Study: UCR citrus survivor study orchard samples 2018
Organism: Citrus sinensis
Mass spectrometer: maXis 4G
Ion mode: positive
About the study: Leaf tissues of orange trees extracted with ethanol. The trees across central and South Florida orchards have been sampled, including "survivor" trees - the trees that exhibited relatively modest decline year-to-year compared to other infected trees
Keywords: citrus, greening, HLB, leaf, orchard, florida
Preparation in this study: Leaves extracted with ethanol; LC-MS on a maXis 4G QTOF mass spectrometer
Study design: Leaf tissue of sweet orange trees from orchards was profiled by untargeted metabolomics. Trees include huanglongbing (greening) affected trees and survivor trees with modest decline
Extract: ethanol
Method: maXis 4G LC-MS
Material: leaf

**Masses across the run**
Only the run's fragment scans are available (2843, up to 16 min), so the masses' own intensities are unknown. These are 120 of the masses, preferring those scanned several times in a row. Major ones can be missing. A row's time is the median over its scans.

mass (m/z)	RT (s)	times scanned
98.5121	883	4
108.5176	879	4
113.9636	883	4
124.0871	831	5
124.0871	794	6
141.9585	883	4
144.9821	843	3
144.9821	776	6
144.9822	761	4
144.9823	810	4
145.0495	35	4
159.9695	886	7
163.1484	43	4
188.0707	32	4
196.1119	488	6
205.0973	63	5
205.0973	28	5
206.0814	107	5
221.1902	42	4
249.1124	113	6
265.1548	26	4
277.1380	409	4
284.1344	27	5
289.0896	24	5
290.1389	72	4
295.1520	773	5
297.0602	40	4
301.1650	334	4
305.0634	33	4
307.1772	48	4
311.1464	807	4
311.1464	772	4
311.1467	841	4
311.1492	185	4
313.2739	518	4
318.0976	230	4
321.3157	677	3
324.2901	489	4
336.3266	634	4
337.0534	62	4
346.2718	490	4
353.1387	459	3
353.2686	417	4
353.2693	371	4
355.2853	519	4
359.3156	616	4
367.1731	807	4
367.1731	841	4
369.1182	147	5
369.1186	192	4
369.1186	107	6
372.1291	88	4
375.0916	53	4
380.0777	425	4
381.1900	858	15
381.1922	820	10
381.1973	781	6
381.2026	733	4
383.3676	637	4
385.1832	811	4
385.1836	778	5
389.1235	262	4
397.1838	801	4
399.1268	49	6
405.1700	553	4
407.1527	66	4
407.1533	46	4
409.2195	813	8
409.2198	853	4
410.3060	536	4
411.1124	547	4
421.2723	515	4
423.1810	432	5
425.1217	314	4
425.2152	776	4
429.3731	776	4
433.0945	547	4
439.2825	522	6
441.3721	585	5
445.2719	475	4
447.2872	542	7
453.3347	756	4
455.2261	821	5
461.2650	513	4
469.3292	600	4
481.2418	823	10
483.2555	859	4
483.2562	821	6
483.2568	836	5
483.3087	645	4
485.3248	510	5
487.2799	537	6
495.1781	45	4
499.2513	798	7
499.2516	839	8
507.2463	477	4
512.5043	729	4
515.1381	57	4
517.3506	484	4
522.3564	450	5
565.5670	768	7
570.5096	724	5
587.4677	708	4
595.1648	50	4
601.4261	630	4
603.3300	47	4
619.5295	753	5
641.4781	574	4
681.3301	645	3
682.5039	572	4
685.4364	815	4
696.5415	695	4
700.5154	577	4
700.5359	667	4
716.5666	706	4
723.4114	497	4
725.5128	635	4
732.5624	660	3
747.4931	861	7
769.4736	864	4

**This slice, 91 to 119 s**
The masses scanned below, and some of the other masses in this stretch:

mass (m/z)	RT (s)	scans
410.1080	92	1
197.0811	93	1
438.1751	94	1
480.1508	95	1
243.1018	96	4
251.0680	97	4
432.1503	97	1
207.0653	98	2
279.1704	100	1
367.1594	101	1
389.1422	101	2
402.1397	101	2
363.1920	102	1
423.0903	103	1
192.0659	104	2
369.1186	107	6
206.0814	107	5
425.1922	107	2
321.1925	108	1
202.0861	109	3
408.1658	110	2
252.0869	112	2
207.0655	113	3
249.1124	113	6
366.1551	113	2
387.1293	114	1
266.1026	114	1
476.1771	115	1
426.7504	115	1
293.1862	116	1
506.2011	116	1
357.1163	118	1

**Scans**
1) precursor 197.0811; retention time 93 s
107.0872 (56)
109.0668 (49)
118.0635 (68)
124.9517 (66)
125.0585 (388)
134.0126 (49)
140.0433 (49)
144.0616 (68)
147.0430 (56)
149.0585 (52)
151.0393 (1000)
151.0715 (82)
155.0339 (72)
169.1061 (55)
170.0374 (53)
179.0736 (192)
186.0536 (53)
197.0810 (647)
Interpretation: C10H13O4+; most likely C10H12O4 as [M+H]+. No structure assigned. Confidence 0.77.
Assigned peaks:
  151.0393 C8H7O3+ loss of C2H6O
  155.0339 C7H7O4+ loss of C3H6
  197.0810 precursor

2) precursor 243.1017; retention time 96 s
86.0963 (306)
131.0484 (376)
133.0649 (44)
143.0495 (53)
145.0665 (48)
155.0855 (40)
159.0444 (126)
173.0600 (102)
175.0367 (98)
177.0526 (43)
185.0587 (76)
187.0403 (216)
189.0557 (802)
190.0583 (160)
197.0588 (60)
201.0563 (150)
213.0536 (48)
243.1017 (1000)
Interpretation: Fragments with one fitting formula: 155.0855 C12H11+, 86.0963 C5H12N+. Possible markers: 86.0963 (leucine or isoleucine immonium). No confident formula. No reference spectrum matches.

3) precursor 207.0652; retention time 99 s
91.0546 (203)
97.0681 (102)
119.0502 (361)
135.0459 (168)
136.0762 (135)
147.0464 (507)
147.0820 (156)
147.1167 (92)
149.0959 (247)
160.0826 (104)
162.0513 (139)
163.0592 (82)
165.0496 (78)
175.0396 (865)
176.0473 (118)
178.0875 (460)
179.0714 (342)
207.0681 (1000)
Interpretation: Mass differences fit CH4O to 175.0396. Fragments with one fitting formula: 91.0546 C7H7+. Possible markers: 91.0546 (benzyl or tropylium). No confident formula. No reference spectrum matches.

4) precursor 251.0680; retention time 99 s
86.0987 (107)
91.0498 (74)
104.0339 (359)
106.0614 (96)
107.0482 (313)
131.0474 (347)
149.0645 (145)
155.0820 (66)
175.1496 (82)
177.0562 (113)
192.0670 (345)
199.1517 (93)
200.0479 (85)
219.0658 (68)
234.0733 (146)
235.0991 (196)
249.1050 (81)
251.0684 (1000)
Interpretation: Best ion formula, uncertain: C14H12NaO3+. A better scan would help confirm this.

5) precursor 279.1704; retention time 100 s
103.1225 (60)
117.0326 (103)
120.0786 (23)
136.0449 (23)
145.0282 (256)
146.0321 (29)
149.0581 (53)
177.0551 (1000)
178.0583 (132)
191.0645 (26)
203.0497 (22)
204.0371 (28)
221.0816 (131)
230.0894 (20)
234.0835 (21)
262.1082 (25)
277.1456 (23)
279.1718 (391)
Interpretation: Fragments with one fitting formula: 103.1225 C5H15N2+. Ranked ion formulas (unconfirmed): C15H23N2O3+ 0.40. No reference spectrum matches.

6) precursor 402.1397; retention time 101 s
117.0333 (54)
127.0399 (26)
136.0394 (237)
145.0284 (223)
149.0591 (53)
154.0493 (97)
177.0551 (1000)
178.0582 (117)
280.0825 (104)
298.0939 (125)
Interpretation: Best ion formula, uncertain: C17H24NO10+. Confidence 0.65.
Assigned peaks:
  117.0333 C8H5O+
  136.0394 C7H6NO2+
  145.0284 C9H5O2+
  149.0591 C9H9O2+
  154.0493 C7H8NO3+
  177.0551 C10H9O3+
  280.0825 C13H14NO6+

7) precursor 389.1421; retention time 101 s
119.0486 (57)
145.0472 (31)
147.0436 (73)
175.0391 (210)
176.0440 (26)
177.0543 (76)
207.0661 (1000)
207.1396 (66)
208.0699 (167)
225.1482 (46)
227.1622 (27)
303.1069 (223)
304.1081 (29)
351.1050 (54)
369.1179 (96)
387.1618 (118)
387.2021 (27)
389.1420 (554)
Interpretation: C15H26NaO10+; most likely C15H26O10 as [M+Na]+. No structure assigned. A better scan would help confirm this. Confidence 0.76.
Assigned peaks:
  119.0486 C8H7O+
  147.0436 C9H7O2+
  175.0391 C10H7O3+
  177.0543 C10H9O3+
  207.0661 C11H11O4+
  225.1482 C13H21O3+
  303.1069 C13H19O8+
  389.1420 precursor

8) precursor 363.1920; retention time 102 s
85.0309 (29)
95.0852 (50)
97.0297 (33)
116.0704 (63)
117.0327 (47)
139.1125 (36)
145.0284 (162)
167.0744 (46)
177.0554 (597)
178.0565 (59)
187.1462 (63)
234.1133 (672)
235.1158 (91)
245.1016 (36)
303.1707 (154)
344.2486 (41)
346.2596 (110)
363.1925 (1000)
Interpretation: C19H27N2O5+; most likely C19H26N2O5 as [M+H]+. No structure assigned. Confidence 0.89.
Assigned peaks:
  95.0852 C7H11+
  116.0704 C5H10NO2+
  117.0327 C8H5O+
  139.1125 C9H15O+
  145.0284 C9H5O2+
  177.0554 C10H9O3+
  234.1133 C13H16NO3+
  303.1707 C17H23N2O3+ loss of C2H4O2
  363.1925 precursor

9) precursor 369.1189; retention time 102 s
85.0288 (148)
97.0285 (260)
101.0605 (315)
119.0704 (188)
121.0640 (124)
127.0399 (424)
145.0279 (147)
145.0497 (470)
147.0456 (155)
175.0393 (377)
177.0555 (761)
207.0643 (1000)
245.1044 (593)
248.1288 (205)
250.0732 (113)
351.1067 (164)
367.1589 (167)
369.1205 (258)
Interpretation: The ion is C17H21O9+. A better scan would help confirm this. Confidence 0.97.
Assigned peaks:
  85.0288 C4H5O2+
  97.0285 C5H5O2+
  101.0605 C5H9O2+
  119.0704 C5H11O3+
  121.0640 C8H9O+
  127.0399 C6H7O3+
  145.0279 C9H5O2+
  145.0497 C6H9O4+
  175.0393 C10H7O3+
  177.0555 C10H9O3+
  207.0643 C11H11O4+
  351.1067 C17H19O8+ loss of H2O
  369.1205 precursor

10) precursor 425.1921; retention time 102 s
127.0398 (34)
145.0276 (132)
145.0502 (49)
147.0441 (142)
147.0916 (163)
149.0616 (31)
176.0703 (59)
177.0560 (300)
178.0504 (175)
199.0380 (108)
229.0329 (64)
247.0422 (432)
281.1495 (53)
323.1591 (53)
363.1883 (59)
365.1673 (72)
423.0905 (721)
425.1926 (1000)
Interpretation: The ion is C20H29N2O8+. Another ion of the same compound would help confirm this.

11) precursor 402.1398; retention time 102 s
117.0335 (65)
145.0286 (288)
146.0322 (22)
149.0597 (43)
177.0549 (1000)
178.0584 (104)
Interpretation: Best ion formula, uncertain: C17H24NO10+. Confidence 0.65.
Assigned peaks:
  117.0335 C8H5O+
  145.0286 C9H5O2+
  149.0597 C9H9O2+
  177.0549 C10H9O3+

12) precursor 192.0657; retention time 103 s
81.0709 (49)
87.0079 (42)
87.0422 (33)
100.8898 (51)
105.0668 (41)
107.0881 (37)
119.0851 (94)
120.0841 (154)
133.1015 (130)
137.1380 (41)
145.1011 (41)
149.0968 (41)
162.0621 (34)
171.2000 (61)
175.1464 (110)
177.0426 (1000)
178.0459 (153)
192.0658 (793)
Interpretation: C10H10NO3+; most likely C10H9NO3 as [M+H]+. No structure assigned. Confidence 0.89.
Assigned peaks:
  87.0079 C3H3O3+
  177.0426 C9H7NO3+•
  192.0658 precursor
Ranked candidates for C10H9NO3 [M+H]+:
  4-hydroxy-8-methoxy-1H-quinolin-2-one, COc1cccc2c(O)cc(=O)[nH]c12 (0.05)
  COc1ccc2cc(O)c(O)cc2n1 (in silico) (0.05)
  Hymoquinolone, COc1c(O)ccc2c(=O)cc[nH]c12 (0.03)
  other (0.87)

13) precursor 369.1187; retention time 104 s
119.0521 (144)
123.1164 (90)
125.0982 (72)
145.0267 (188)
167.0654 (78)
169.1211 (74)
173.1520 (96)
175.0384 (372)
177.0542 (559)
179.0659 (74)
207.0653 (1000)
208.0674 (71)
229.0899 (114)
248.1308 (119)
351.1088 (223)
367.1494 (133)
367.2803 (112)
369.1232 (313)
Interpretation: C17H21O9+; most likely C17H20O9 as [M+H]+. No structure assigned. A better scan would help confirm this. Confidence 0.72.
Assigned peaks:
  123.1164 C9H15+
  175.0384 C10H7O3+
  177.0542 C10H9O3+
  207.0653 C11H11O4+
  351.1088 C17H19O8+ loss of H2O

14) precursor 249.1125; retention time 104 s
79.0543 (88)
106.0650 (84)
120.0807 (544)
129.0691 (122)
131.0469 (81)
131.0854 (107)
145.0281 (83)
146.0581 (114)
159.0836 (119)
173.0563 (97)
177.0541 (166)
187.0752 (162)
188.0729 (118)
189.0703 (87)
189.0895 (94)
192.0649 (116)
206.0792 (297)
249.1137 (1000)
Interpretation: Fragments with one fitting formula: 131.0854 C10H11+, 129.0691 C10H9+, 120.0807 C8H10N+, 106.0650 C7H8N+, 79.0543 C6H7+. Possible markers: 120.0807 (phenylalanine immonium). No confident formula. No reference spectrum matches.

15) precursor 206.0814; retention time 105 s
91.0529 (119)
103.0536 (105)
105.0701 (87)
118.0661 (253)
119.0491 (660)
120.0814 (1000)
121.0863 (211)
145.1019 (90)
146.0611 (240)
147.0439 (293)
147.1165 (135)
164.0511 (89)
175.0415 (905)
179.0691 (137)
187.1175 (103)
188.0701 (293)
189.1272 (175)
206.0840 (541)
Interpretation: Mass differences fit H2O to 188.0701, C2H4O2 to 146.0611, C3H2O3 to 120.0814. Fragments with one fitting formula: 120.0814 C8H10N+, 105.0701 C8H9+, 103.0536 C8H7+. Possible markers: 120.0814 (phenylalanine immonium). No confident formula. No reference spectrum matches.

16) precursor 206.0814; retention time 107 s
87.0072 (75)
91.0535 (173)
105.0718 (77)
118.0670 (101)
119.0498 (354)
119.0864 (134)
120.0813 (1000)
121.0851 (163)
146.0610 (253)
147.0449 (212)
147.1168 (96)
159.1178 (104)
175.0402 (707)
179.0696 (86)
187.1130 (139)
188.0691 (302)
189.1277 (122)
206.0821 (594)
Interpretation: C11H12NO3+; most likely C11H11NO3 as [M+H]+. No structure assigned. A better scan would help confirm this. Confidence 0.84.
Assigned peaks:
  87.0072 C3H3O3+
  91.0535 C7H7+
  119.0498 C8H7O+ loss of C3H5NO2
  119.0864 C9H11+ loss of C2HNO3
  120.0813 C8H10N+ loss of C3H2O3
  146.0610 C9H8NO+ loss of C2H4O2
  147.0449 C9H7O2+ loss of C2H5NO
  179.0696 C10H11O3+ loss of HCN
  206.0821 precursor

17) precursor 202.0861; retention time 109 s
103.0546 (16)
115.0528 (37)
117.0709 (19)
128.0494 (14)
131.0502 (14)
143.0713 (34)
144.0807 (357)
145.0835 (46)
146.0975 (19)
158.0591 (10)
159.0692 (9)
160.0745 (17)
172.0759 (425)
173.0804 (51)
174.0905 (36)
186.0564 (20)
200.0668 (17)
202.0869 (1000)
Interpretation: Best ion formula, uncertain: C12H12NO2+. A better scan would help confirm this. Confidence 0.84.
Assigned peaks:
  144.0807 C10H10N+ loss of C2H2O2
  172.0759 C11H10NO+ loss of CH2O
  174.0905 C11H12NO+ loss of CO
  202.0869 precursor

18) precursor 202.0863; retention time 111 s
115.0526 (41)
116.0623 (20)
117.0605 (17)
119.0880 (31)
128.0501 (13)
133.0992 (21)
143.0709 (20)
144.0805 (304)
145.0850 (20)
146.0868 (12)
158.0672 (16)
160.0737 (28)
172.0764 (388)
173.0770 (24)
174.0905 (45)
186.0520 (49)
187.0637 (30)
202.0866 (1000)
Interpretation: Best ion formula, uncertain: C12H12NO2+. A better scan would help confirm this. Confidence 0.84.
Assigned peaks:
  144.0805 C10H10N+ loss of C2H2O2
  172.0764 C11H10NO+ loss of CH2O
  174.0905 C11H12NO+ loss of CO
  202.0866 precursor

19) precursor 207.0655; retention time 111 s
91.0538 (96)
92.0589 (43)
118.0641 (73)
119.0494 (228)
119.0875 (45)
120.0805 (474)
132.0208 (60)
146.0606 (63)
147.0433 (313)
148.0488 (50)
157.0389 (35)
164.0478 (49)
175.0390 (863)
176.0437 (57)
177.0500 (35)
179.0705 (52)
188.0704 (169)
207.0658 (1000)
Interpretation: Mass differences fit CH4O to 175.0390, C2H4O2 to 147.0433. Fragments with one fitting formula: 91.0538 C7H7+. No confident formula. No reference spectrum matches.

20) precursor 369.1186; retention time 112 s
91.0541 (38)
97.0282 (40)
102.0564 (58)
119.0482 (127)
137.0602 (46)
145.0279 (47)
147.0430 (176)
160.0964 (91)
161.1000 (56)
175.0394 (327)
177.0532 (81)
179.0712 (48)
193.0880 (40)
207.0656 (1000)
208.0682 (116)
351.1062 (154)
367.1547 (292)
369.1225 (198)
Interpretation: C17H21O9+; most likely C17H20O9 as [M+H]+. No structure assigned. A better scan would help confirm this. Confidence 0.75.
Assigned peaks:
  119.0482 C8H7O+
  137.0602 C8H9O2+
  145.0279 C9H5O2+
  175.0394 C10H7O3+
  179.0712 C10H11O3+
  207.0656 C11H11O4+
  351.1062 C17H19O8+ loss of H2O

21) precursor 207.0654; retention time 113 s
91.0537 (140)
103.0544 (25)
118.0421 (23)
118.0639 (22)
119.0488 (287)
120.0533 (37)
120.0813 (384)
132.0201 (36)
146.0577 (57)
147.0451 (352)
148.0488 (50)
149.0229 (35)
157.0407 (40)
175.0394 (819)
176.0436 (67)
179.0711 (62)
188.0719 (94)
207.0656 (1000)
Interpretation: Mass differences fit CH4O to 175.0394, C2H4O2 to 147.0451. Fragments with one fitting formula: 91.0537 C7H7+. Possible markers: 91.0537 (benzyl or tropylium). No confident formula. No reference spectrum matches.

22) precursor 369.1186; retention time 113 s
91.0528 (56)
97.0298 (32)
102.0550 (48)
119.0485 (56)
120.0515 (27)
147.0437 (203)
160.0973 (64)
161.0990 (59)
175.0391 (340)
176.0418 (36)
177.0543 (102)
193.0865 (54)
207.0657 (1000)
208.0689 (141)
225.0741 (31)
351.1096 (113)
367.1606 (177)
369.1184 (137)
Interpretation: C17H21O9+; most likely C17H22O10 as [M+H-H2O]+. No structure assigned. Confidence 0.74.
Assigned peaks:
  119.0485 C8H7O+
  147.0437 C9H7O2+
  175.0391 C10H7O3+
  177.0543 C10H9O3+
  193.0865 C11H13O3+
  207.0657 C11H11O4+
  369.1184 precursor
Ranked candidates for C17H22O10 [M+H-H2O]+:
  COc1cc(C=CC(=O)OCC(O)C(O)C(O)C(O)C=O)cc(OC)c1O (0.06)
  Sinapoylhexoside, COc1cc(C=CC(=O)OC2OC(CO)C(O)C(O)C2O)cc(OC)c1O (0.04)
  other (0.90)

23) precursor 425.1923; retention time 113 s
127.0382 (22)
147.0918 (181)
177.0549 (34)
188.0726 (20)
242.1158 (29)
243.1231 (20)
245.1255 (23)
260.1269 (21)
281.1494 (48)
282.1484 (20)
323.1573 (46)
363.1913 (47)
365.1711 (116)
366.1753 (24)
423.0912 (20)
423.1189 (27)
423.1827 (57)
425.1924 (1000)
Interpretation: Mass differences fit C2H4O2 to 365.1711. Fragments with one fitting formula: 147.0918 C9H11N2+. No confident formula. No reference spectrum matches.

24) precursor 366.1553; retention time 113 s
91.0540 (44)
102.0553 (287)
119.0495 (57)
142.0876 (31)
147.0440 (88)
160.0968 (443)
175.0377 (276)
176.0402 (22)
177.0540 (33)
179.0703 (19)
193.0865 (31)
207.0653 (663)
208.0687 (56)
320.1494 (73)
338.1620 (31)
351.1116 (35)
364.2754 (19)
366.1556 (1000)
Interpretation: C18H24NO7+; most likely C18H23NO7 as [M+H]+. No structure assigned. Confidence 0.72.
Assigned peaks:
  91.0540 C7H7+
  102.0553 C4H8NO2+
  119.0495 C8H7O+
  147.0440 C9H7O2+
  160.0968 C7H14NO3+
  177.0540 C10H9O3+
  193.0865 C11H13O3+
  207.0653 C11H11O4+
  320.1494 C17H22NO5+ loss of CH2O2
  366.1556 precursor
Ranked candidates for C18H23NO7 [M+H]+:
  COc1cc(C=CC(=O)OC2CC(C(=O)[O-])[N+](C)(C)C2)cc(OC)c1O (in silico) (0.15)
  COc1cc(C=CC(=O)OC2CCN(C)C(C(=O)O)C2)cc(OC)c1O (in silico) (0.03)
  other (0.82)

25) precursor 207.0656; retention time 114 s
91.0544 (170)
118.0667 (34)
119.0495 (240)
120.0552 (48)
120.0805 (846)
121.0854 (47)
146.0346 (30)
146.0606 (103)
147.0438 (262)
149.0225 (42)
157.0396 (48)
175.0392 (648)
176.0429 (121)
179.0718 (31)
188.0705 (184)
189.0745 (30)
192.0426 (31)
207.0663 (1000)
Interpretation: Mass differences fit CH4O to 175.0392, C2H4O2 to 147.0438. Fragments with one fitting formula: 91.0544 C7H7+. Possible markers: 91.0544 (benzyl or tropylium). No confident formula. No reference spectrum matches.

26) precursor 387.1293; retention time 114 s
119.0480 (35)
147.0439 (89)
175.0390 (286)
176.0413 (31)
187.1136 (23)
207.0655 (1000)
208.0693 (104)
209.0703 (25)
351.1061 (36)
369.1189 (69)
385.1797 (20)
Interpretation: C17H23O10+; most likely C17H22O10 as [M+H]+. No structure assigned. Confidence 0.99. Likely class: Cinnamic acids and derivatives.
Assigned peaks:
  147.0439 C9H7O2+
  175.0390 C10H7O3+
  207.0655 C11H11O4+
  369.1189 C17H21O9+ loss of H2O
Ranked candidates for C17H22O10 [M+H]+:
  COc1cc(C=CC(=O)OCC2OC(O)C(O)C(O)C2O)cc(OC)c1O (0.11)
  Sinapoylhexoside, COc1cc(C=CC(=O)OC2OC(CO)C(O)C(O)C2O)cc(OC)c1O (0.10)
  other (0.79)

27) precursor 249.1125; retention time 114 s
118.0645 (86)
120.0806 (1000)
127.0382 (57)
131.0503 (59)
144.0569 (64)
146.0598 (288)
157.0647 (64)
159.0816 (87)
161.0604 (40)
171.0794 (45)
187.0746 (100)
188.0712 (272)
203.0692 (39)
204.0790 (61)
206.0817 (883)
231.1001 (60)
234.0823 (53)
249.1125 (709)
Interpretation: Fragments with one fitting formula: 120.0806 C8H10N+. Possible markers: 120.0806 (phenylalanine immonium). No confident formula. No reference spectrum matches.

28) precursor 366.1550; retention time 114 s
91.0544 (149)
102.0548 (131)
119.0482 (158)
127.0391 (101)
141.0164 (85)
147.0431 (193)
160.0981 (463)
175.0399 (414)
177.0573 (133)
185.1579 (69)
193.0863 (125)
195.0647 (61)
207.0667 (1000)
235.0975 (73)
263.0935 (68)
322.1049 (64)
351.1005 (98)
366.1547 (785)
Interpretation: The ion is C18H24NO7+. A better scan would help confirm this.

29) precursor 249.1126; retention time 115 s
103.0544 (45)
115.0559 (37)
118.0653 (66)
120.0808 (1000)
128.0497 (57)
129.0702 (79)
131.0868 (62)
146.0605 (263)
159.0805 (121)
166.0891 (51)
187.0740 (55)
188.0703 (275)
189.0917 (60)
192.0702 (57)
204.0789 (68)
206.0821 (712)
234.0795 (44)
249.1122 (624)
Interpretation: Fragments with one fitting formula: 129.0702 C10H9+, 128.0497 C9H6N+, 120.0808 C8H10N+, 118.0653 C8H8N+. Possible markers: 120.0808 (phenylalanine immonium). No confident formula. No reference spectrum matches.

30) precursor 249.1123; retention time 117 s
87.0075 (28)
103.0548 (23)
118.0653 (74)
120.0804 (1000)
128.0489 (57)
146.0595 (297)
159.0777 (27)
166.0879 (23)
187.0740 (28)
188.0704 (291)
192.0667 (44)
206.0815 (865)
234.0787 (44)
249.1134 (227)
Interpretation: Fragments with one fitting formula: 128.0489 C9H6N+, 120.0804 C8H10N+, 118.0653 C8H8N+. Possible markers: 120.0804 (phenylalanine immonium). No confident formula. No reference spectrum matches.

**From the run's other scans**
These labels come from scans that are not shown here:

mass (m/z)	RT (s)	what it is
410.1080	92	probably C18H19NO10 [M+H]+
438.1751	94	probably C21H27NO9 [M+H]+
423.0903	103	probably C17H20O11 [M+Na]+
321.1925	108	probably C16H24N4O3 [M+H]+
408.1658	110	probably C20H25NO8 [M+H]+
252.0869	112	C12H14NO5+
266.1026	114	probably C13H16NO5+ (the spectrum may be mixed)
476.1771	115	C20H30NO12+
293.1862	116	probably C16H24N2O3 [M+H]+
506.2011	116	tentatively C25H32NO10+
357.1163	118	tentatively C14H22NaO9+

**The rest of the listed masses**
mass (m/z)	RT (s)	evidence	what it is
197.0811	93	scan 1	probably C10H12O4 [M+H]+
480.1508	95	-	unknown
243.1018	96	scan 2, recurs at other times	unknown (perhaps background, or a peak's tail)
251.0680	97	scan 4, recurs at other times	tentatively C14H12NaO3+ (perhaps background, or a peak's tail)
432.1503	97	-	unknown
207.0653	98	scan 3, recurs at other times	unknown (perhaps background, or a peak's tail)
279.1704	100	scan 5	unknown
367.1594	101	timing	probably [M+H]+ of the molecule that gives 389.1422 (C15H26O10)
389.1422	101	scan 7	probably C15H26O10 [M+Na]+
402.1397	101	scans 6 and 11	tentatively C17H24NO10+
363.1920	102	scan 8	probably C19H26N2O5 [M+H]+
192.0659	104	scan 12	probably C10H9NO3 [M+H]+
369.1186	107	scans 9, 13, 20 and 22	probably C17H20O9 [M+H]+
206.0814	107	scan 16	probably C11H11NO3 [M+H]+
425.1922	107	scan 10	probably C20H29N2O8+
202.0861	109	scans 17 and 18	tentatively C12H12NO2+
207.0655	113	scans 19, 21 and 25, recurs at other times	unknown (perhaps background, or a peak's tail)
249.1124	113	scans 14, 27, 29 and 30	unknown
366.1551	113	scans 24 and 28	probably C18H23NO7 [M+H]+
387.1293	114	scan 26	probably C17H22O10 [M+H]+
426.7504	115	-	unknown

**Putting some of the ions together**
- At 101 s, 2 masses probably come from one molecule, C15H26O10: 389.1422 [M+Na]+ and 367.1594 [M+H]+.